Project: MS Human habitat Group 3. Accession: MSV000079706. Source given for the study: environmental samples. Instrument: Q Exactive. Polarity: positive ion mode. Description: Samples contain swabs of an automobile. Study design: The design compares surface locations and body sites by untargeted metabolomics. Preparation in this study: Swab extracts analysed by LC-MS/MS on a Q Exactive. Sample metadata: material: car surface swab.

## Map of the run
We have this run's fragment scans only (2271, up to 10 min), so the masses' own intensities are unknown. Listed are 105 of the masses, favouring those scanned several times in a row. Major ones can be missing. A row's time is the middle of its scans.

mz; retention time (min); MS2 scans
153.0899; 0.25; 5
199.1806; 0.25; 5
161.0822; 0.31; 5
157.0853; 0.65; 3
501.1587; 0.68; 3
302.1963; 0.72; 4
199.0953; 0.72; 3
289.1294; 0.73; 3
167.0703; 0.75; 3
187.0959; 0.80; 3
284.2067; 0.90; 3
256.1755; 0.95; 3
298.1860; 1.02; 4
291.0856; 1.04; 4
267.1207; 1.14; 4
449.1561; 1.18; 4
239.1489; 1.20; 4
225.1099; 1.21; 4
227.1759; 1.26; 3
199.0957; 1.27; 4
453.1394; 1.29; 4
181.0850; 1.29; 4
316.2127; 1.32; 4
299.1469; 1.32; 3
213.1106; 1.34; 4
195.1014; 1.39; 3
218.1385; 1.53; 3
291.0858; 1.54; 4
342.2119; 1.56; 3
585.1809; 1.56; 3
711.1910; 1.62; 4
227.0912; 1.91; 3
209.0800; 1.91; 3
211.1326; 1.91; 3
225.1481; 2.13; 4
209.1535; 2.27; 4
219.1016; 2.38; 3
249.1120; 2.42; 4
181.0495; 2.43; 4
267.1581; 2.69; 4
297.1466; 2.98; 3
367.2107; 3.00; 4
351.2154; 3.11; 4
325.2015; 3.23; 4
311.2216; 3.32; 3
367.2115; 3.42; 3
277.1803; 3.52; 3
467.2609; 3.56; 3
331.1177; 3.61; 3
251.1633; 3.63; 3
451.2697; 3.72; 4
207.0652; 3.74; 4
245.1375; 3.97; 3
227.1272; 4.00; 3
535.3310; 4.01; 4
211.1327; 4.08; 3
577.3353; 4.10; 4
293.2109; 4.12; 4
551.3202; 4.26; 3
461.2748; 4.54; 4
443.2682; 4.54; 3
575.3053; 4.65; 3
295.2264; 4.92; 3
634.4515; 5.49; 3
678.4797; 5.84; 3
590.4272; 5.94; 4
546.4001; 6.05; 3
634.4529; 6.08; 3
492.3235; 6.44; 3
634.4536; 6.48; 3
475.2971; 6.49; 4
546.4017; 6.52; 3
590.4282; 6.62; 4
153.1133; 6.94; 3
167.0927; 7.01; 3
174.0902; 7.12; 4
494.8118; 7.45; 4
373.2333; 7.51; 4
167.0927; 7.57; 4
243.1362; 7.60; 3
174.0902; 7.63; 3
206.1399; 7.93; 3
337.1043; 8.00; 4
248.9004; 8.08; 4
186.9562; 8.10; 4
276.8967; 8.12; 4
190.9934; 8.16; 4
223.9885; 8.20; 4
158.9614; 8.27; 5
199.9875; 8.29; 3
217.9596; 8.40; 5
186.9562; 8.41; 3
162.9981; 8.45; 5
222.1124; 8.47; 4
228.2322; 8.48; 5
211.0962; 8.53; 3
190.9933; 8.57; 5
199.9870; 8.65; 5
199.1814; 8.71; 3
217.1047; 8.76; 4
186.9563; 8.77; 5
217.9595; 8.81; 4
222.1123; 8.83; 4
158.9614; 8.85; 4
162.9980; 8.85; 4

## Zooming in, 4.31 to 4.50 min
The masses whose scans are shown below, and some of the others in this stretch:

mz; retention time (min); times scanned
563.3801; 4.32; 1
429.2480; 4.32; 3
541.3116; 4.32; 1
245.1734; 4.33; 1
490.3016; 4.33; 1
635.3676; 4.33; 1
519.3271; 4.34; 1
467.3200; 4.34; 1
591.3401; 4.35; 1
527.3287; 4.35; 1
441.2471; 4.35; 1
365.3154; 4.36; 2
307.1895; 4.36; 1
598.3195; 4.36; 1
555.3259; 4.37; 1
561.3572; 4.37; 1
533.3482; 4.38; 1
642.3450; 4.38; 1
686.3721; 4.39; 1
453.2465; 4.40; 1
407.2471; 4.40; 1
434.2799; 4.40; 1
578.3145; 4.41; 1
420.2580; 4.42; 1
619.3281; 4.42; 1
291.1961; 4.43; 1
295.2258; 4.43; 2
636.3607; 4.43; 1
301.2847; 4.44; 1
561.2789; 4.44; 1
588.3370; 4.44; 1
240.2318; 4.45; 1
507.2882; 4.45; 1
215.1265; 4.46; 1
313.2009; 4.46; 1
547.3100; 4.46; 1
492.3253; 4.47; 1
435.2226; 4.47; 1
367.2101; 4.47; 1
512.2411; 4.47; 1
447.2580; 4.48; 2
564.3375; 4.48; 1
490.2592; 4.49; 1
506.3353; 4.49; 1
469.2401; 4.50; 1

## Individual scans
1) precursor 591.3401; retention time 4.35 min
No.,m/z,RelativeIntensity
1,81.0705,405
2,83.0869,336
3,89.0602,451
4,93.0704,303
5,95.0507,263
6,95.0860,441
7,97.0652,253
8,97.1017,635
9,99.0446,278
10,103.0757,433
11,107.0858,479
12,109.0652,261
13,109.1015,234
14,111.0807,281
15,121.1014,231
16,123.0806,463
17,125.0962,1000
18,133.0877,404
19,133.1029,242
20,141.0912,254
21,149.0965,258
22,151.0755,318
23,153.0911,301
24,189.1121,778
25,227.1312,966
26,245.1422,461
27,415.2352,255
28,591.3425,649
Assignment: By mass alone: 149.0965 C10H13O+, 141.0912 C8H13O2+, 121.1014 C9H13+, 111.0807 C7H11O+, 109.1015 C8H13+, 109.0652 C7H9O+, 107.0858 C8H11+, 103.0757 C5H11O2+, 99.0446 C5H7O2+, 97.1017 C7H13+, 97.0652 C6H9O+, 95.0860 C7H11+, 93.0704 C7H9+, 89.0602 C4H9O2+, 81.0705 C6H9+. Commonly read as 89.0602 (polyethylene glycol unit), though other structures fit.

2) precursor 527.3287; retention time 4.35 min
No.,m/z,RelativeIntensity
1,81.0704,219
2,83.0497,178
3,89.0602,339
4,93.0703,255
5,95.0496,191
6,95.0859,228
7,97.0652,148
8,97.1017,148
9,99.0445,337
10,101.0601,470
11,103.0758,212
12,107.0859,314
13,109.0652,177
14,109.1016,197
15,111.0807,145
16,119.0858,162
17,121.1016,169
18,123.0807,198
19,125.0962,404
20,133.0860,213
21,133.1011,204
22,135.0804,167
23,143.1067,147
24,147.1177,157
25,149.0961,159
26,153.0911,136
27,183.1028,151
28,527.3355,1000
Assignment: By mass alone: 149.0961 C10H13O+, 143.1067 C8H15O2+, 121.1016 C9H13+, 119.0858 C9H11+, 111.0807 C7H11O+, 109.1016 C8H13+, 109.0652 C7H9O+, 107.0859 C8H11+, 103.0758 C5H11O2+, 101.0601 C5H9O2+, 99.0445 C5H7O2+, 97.1017 C7H13+, 97.0652 C6H9O+, 95.0859 C7H11+, 95.0496 C6H7O+, 93.0703 C7H9+, 89.0602 C4H9O2+, 83.0497 C5H7O+, 81.0704 C6H9+. Commonly read as 89.0602 (polyethylene glycol unit), though other structures fit.

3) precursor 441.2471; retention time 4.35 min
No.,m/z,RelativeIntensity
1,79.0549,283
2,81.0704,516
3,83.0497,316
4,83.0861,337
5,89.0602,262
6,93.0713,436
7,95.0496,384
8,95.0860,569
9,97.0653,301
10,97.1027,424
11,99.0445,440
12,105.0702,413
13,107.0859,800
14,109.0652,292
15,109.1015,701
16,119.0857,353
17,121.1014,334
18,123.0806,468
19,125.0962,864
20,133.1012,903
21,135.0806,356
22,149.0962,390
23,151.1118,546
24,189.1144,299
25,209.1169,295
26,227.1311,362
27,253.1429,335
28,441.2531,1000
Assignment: By mass alone: 151.1118 C10H15O+, 149.0962 C10H13O+, 121.1014 C9H13+, 119.0857 C9H11+, 109.1015 C8H13+, 109.0652 C7H9O+, 107.0859 C8H11+, 105.0702 C8H9+, 99.0445 C5H7O2+, 97.0653 C6H9O+, 95.0860 C7H11+, 95.0496 C6H7O+, 89.0602 C4H9O2+, 83.0861 C6H11+, 83.0497 C5H7O+, 81.0704 C6H9+, 79.0549 C6H7+. Commonly read as 89.0602 (polyethylene glycol unit), though other structures fit. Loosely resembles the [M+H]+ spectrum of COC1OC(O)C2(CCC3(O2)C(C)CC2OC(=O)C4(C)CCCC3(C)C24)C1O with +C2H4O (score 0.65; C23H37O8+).

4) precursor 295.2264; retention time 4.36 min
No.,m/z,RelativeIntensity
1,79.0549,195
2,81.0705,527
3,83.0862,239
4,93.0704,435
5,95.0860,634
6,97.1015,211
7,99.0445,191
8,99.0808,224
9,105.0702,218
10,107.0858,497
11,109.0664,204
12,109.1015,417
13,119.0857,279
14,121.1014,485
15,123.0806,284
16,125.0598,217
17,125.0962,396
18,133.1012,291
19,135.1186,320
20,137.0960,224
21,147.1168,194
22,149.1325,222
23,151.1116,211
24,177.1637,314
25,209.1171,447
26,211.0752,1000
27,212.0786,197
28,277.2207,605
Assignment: Likely formula C18H30O3 ([M+H]+, ion C18H31O3+).
Annotated peaks:
79.0549: C6H7+
81.0705: C6H9+
83.0862: C6H11+
93.0704: C7H9+
95.0860: C7H11+
97.1015: C7H13+
99.0445: C5H7O2+
99.0808: C6H11O+
105.0702: C8H9+
107.0858: C8H11+
109.1015: C8H13+
119.0857: C9H11+
121.1014: C9H13+
125.0598: C7H9O2+
137.0960: C9H13O+
147.1168: C11H15+
149.1325: C11H17+
151.1116: C10H15O+
177.1637: C13H21+
209.1171: C12H17O3+ loss of C6H14

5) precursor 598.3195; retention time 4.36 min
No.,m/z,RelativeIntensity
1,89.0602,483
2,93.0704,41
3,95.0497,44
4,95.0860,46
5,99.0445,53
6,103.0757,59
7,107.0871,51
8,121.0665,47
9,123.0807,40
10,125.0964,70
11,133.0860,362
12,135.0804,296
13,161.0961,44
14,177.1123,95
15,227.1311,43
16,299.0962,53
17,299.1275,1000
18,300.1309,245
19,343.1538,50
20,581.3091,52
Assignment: By mass alone: 103.0757 C5H11O2+, 99.0445 C5H7O2+, 89.0602 C4H9O2+. Commonly read as 89.0602 (polyethylene glycol unit), though other structures fit.

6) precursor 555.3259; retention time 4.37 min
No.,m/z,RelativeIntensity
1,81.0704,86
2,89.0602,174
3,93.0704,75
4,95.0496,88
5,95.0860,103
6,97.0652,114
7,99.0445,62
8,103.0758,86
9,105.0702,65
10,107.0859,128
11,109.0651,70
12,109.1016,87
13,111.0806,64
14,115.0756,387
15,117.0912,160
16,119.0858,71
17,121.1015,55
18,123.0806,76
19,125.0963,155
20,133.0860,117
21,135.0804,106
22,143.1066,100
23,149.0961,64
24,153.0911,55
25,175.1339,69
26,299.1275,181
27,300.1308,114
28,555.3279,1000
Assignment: By mass alone: 149.0961 C10H13O+, 143.1066 C8H15O2+, 121.1015 C9H13+, 119.0858 C9H11+, 117.0912 C6H13O2+, 115.0756 C6H11O2+, 111.0806 C7H11O+, 109.1016 C8H13+, 109.0651 C7H9O+, 107.0859 C8H11+, 105.0702 C8H9+, 103.0758 C5H11O2+, 99.0445 C5H7O2+, 97.0652 C6H9O+, 95.0860 C7H11+, 95.0496 C6H7O+, 93.0704 C7H9+, 89.0602 C4H9O2+, 81.0704 C6H9+. Commonly read as 89.0602 (polyethylene glycol unit), though other structures fit.

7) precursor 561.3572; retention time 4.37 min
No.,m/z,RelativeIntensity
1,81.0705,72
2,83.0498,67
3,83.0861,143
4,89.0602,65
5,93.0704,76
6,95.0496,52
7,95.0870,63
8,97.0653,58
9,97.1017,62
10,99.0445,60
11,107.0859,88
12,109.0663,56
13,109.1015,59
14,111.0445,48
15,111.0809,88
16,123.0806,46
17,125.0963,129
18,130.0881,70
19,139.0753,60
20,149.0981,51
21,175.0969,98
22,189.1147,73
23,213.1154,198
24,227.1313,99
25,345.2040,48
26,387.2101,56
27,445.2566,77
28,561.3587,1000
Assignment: By mass alone: 111.0809 C7H11O+, 111.0445 C6H7O2+, 109.1015 C8H13+, 107.0859 C8H11+, 99.0445 C5H7O2+, 97.1017 C7H13+, 97.0653 C6H9O+, 95.0496 C6H7O+, 93.0704 C7H9+, 89.0602 C4H9O2+, 83.0861 C6H11+, 83.0498 C5H7O+, 81.0705 C6H9+. Commonly read as 89.0602 (polyethylene glycol unit), though other structures fit.

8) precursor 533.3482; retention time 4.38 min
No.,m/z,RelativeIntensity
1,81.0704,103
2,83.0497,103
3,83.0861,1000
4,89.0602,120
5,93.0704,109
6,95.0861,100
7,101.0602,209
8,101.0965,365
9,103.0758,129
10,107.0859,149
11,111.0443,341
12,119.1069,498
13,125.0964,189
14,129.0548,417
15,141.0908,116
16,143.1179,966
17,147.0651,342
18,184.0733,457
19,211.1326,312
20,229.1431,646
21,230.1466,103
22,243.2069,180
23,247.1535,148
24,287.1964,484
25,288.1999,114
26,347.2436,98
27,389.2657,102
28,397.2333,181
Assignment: By mass alone: 143.1179 C7H15N2O+, 141.0908 C8H13O2+, 129.0548 C6H9O3+, 119.1069 C6H15O2+, 111.0443 C6H7O2+, 107.0859 C8H11+, 103.0758 C5H11O2+, 101.0965 C6H13O+, 101.0602 C5H9O2+, 95.0861 C7H11+, 93.0704 C7H9+, 89.0602 C4H9O2+, 83.0861 C6H11+, 83.0497 C5H7O+, 81.0704 C6H9+.

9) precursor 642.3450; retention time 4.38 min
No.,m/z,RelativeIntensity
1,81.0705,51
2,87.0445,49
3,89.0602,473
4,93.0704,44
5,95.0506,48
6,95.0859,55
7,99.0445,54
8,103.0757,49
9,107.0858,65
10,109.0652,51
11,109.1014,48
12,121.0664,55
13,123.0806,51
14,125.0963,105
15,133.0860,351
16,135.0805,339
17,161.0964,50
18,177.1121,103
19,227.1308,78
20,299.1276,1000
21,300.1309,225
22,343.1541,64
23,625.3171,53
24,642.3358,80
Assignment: Tentative composition C32H52NO12+.
Annotated peaks:
81.0705: C6H9+
87.0445: C4H7O2+
89.0602: C4H9O2+
93.0704: C7H9+
95.0859: C7H11+
99.0445: C5H7O2+
103.0757: C5H11O2+
107.0858: C8H11+
109.0652: C7H9O+
109.1014: C8H13+
161.0964: C11H13O+
177.1121: C8H17O4+
299.1276: C18H19O4+
343.1541: C20H23O5+
Chance of each structure for C32H48O12 [M+NH4]+:
CC(C)(c1ccc(O)cc1)c1ccc(OC(=O)OCCOCCOCCOCCOCCOCCOCCOCCO)cc1 (in silico): 0.10
something else: 0.90

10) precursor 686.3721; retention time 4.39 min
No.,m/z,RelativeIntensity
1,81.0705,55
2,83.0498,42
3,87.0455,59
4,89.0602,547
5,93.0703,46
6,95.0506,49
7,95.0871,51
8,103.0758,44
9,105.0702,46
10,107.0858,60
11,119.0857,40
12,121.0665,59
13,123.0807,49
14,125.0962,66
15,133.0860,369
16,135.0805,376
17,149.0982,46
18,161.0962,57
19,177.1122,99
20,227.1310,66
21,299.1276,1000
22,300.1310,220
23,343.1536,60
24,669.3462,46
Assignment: Tentative composition C34H56NO13+.
Annotated peaks:
81.0705: C6H9+
83.0498: C5H7O+
89.0602: C4H9O2+
93.0703: C7H9+
103.0758: C5H11O2+
105.0702: C8H9+
107.0858: C8H11+
119.0857: C9H11+
161.0962: C11H13O+
177.1122: C8H17O4+
299.1276: C18H19O4+
343.1536: C20H23O5+

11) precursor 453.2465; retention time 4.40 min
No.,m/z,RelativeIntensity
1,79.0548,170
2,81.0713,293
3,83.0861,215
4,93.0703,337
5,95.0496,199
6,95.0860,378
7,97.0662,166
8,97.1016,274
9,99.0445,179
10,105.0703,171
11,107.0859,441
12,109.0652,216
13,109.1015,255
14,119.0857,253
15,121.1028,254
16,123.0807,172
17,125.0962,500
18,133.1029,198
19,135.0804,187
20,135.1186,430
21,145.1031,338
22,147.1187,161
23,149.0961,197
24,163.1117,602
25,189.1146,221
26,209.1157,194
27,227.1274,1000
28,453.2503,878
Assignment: Tentative composition C24H37O8+. This ion alone may not settle the call.
Annotated peaks:
79.0548: C6H7+
83.0861: C6H11+
93.0703: C7H9+
95.0496: C6H7O+
95.0860: C7H11+
97.1016: C7H13+
99.0445: C5H7O2+
105.0703: C8H9+
107.0859: C8H11+
109.0652: C7H9O+
109.1015: C8H13+
119.0857: C9H11+
149.0961: C10H13O+
163.1117: C11H15O+
227.1274: C12H19O4+
453.2503: C24H37O8+ (precursor)

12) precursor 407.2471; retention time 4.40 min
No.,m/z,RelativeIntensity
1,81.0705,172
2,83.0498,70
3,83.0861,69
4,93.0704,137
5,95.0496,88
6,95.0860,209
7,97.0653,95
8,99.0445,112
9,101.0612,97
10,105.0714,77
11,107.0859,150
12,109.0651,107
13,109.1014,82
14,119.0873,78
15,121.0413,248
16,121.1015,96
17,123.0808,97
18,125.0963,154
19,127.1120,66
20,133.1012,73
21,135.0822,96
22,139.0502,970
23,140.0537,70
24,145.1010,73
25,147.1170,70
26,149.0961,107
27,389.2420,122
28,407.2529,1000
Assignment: By mass alone: 149.0961 C10H13O+, 147.1170 C11H15+, 145.1010 C11H13+, 139.0502 C6H7N2O2+, 127.1120 C8H15O+, 121.1015 C9H13+, 109.1014 C8H13+, 109.0651 C7H9O+, 107.0859 C8H11+, 99.0445 C5H7O2+, 97.0653 C6H9O+, 95.0860 C7H11+, 95.0496 C6H7O+, 93.0704 C7H9+, 83.0861 C6H11+, 83.0498 C5H7O+, 81.0705 C6H9+.

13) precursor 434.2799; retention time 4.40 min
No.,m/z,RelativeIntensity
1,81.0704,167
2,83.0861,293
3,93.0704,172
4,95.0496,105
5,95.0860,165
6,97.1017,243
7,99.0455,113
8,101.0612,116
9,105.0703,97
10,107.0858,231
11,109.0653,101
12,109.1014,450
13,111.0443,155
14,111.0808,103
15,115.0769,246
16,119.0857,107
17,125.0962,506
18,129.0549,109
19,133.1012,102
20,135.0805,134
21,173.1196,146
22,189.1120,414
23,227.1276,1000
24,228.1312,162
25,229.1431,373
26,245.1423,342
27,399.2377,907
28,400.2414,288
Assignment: By mass alone: 129.0549 C6H9O3+, 119.0857 C9H11+, 111.0808 C7H11O+, 111.0443 C6H7O2+, 109.1014 C8H13+, 109.0653 C7H9O+, 107.0858 C8H11+, 105.0703 C8H9+, 97.1017 C7H13+, 95.0860 C7H11+, 95.0496 C6H7O+, 93.0704 C7H9+, 83.0861 C6H11+, 81.0704 C6H9+.

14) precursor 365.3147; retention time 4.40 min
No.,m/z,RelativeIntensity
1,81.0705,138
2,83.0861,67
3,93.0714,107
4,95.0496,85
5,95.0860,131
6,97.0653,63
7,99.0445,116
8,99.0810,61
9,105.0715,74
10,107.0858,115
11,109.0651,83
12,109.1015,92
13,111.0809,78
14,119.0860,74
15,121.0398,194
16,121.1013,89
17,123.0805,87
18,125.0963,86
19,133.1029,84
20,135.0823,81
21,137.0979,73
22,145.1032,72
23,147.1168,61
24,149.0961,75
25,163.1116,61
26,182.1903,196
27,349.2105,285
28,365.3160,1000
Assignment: Tentative composition C22H41N2O2+. This scan alone may not settle the call.
Annotated peaks:
81.0705: C6H9+
83.0861: C6H11+
95.0496: C6H7O+
95.0860: C7H11+
97.0653: C6H9O+
99.0445: C5H7O2+
99.0810: C6H11O+
107.0858: C8H11+
109.0651: C7H9O+
109.1015: C8H13+
111.0809: C7H11O+
119.0860: C9H11+
121.0398: C6H5N2O+
121.1013: C9H13+
147.1168: C11H15+
149.0961: C10H13O+
163.1116: C11H15O+
182.1903: C12H24N+
365.3160: C22H41N2O2+ (precursor)
Chance of each structure for C22H40N2O2 [M+H]+:
CC1(C)CC2(CC(C)(C)N1)OC1(CCCCCCCCCCC1)NC2=O: 0.11
CCCCCCN1C(=O)C2(CC(C)(C)NC(C)(C)C2)OC12CCCCC2: 0.07
CC1(C)CC2(CC(C)(C)N1)OC(C1CCCCCCCCCC1)NC2=O: 0.04
CCCCCCCCC1CC2(C1)NC(=O)C1(CC(C)(C)NC(C)(C)C1)O2: 0.03
CC1(C)NCCC2(OC3(CCCCCCCCCCC3)NC2=O)C1(C)C: 0.03
something else: 0.72

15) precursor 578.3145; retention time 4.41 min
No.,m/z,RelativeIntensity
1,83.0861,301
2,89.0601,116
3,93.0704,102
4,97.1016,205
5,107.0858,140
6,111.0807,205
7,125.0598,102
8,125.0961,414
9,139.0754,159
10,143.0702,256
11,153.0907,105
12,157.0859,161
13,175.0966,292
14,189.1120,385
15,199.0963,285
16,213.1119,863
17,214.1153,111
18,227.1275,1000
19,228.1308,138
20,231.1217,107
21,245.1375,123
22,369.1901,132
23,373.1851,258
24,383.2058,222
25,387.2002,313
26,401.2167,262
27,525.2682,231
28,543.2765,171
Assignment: Tentative composition C27H48NO12+.
Annotated peaks:
83.0861: C6H11+
89.0601: C4H9O2+
93.0704: C7H9+
97.1016: C7H13+
107.0858: C8H11+
111.0807: C7H11O+
125.0598: C7H9O2+
139.0754: C8H11O2+
143.0702: C7H11O3+
153.0907: C9H13O2+
157.0859: C8H13O3+
175.0966: C8H15O4+
189.1120: C9H17O4+
199.0963: C10H15O4+
213.1119: C11H17O4+
227.1275: C12H19O4+
373.1851: C18H29O8+
401.2167: C20H33O8+

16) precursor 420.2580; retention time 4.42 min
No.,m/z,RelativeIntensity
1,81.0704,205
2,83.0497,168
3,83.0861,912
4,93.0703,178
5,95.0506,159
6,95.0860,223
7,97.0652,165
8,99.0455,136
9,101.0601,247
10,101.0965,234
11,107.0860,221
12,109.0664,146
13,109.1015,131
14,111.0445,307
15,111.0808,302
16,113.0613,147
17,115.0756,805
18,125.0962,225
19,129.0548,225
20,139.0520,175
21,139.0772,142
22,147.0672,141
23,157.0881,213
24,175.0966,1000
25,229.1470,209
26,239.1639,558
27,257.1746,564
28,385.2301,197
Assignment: Candidate ion formulas, none certain: C18H39NNaO8+, score 0.72; C20H38NO8+, score 0.25. If right, neutral C18H39NO8, [M+Na]+. Under C18H39NNaO8+: assigned ions: 175.0966 C8H15O4+, 129.0548 C6H9O3+, 115.0756 C6H11O2+, 111.0808 C7H11O+, 111.0445 C6H7O2+, 109.1015 C8H13+, 107.0860 C8H11+, 101.0965 C6H13O+, 101.0601 C5H9O2+, 97.0652 C6H9O+, 95.0860 C7H11+, 93.0703 C7H9+, 83.0861 C6H11+, 83.0497 C5H7O+, 81.0704 C6H9+.

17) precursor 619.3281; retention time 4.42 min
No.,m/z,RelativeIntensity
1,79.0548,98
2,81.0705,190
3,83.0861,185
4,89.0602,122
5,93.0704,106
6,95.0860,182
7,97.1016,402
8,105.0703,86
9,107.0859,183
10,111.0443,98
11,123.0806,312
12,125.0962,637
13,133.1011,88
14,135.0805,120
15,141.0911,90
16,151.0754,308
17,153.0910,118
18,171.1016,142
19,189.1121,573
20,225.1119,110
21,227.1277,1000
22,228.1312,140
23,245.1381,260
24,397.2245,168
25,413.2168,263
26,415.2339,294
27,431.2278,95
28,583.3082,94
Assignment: By mass alone: 171.1016 C9H15O3+, 141.0911 C8H13O2+, 111.0443 C6H7O2+, 107.0859 C8H11+, 105.0703 C8H9+, 97.1016 C7H13+, 95.0860 C7H11+, 93.0704 C7H9+, 89.0602 C4H9O2+, 83.0861 C6H11+, 81.0705 C6H9+, 79.0548 C6H7+. Candidate ion formulas, none certain: C37H47O8+, score 0.10.

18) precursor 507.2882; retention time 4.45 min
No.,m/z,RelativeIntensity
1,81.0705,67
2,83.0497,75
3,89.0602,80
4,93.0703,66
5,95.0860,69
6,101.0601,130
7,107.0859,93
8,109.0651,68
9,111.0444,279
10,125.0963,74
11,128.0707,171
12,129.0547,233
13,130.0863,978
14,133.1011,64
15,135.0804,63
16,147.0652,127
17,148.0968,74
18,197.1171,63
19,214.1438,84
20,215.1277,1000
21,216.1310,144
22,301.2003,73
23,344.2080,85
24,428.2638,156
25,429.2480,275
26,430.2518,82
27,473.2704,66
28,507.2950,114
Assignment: By mass alone: 148.0968 C6H14NO3+, 147.0652 C6H11O4+, 130.0863 C6H12NO2+, 129.0547 C6H9O3+, 128.0707 C6H10NO2+, 111.0444 C6H7O2+, 109.0651 C7H9O+, 107.0859 C8H11+, 101.0601 C5H9O2+, 95.0860 C7H11+, 93.0703 C7H9+, 89.0602 C4H9O2+, 83.0497 C5H7O+, 81.0705 C6H9+. Candidate ion formulas, none certain: C27H43N2O5S+, score 0.49.

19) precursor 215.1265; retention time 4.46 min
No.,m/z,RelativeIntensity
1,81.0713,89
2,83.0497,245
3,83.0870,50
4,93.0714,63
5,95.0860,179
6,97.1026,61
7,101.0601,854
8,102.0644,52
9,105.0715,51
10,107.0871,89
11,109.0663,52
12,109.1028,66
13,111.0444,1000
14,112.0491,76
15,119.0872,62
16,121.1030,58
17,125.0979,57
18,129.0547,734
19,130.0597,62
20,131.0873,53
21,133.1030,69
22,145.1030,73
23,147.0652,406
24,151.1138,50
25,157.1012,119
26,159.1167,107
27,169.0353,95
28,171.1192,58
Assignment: Neutral losses: C5H8 to 147.0652. By mass alone: 147.0652 C6H11O4+, 129.0547 C6H9O3+, 111.0444 C6H7O2+, 101.0601 C5H9O2+, 95.0860 C7H11+, 83.0497 C5H7O+.

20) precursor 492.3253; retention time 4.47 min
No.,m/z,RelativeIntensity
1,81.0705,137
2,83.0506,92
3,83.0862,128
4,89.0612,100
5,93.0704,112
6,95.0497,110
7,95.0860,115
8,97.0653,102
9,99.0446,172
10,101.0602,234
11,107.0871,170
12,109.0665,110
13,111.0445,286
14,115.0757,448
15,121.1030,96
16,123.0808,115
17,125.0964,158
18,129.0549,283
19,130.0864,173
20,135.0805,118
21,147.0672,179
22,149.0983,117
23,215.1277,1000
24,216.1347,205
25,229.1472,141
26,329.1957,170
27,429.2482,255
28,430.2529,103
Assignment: By mass alone: 147.0672 C7H7N4+, 130.0864 C6H12NO2+, 129.0549 C6H9O3+, 115.0757 C6H11O2+, 111.0445 C6H7O2+, 101.0602 C5H9O2+, 99.0446 C5H7O2+, 97.0653 C6H9O+, 95.0860 C7H11+, 95.0497 C6H7O+, 93.0704 C7H9+, 81.0705 C6H9+.

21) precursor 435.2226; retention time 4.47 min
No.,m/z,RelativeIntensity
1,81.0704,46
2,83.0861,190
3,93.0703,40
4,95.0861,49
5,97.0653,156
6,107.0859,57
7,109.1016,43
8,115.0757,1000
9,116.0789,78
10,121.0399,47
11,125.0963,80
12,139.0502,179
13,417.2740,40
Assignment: By mass alone: 139.0502 C6H7N2O2+, 115.0757 C6H11O2+, 107.0859 C8H11+, 97.0653 C6H9O+, 83.0861 C6H11+.

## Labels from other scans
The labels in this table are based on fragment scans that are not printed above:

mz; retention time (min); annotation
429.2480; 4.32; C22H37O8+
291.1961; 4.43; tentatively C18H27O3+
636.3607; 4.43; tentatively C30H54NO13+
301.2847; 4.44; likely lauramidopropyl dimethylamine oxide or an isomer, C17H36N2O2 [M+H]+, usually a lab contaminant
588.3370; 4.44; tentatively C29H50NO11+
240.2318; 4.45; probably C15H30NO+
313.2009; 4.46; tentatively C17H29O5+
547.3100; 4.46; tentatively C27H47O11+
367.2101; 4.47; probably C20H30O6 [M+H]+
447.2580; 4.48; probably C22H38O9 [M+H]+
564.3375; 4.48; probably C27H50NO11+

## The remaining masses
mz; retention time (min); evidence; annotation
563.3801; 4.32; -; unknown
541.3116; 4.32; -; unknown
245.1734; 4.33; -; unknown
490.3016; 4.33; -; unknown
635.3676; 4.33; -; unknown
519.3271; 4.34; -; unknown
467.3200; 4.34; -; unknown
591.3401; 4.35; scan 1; unknown
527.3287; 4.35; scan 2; unknown
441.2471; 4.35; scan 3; unknown
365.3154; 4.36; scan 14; tentatively C22H41N2O2+
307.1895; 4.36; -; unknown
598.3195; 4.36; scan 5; unknown
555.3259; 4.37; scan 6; unknown
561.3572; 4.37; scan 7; unknown
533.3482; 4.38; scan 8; unknown
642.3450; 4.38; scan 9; tentatively C32H52NO12+
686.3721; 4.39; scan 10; tentatively C34H56NO13+
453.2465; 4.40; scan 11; tentatively C24H37O8+
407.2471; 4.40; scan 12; unknown
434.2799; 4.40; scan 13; unknown
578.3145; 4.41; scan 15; tentatively C27H48NO12+
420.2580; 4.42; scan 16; unknown
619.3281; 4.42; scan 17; unknown
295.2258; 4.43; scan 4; probably C18H30O3 [M+H]+
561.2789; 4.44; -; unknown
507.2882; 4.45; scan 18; unknown
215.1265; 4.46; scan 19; unknown
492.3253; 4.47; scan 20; unknown
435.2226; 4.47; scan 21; unknown
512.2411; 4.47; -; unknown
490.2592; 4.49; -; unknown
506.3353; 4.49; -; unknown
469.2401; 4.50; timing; probably [M+Na]+ of the molecule that gives 447.2580 (C22H38O9)

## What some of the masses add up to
- At 4.48 min, 2 masses probably come from one molecule, C22H38O9: 447.2580 [M+H]+ and 469.2401 [M+Na]+.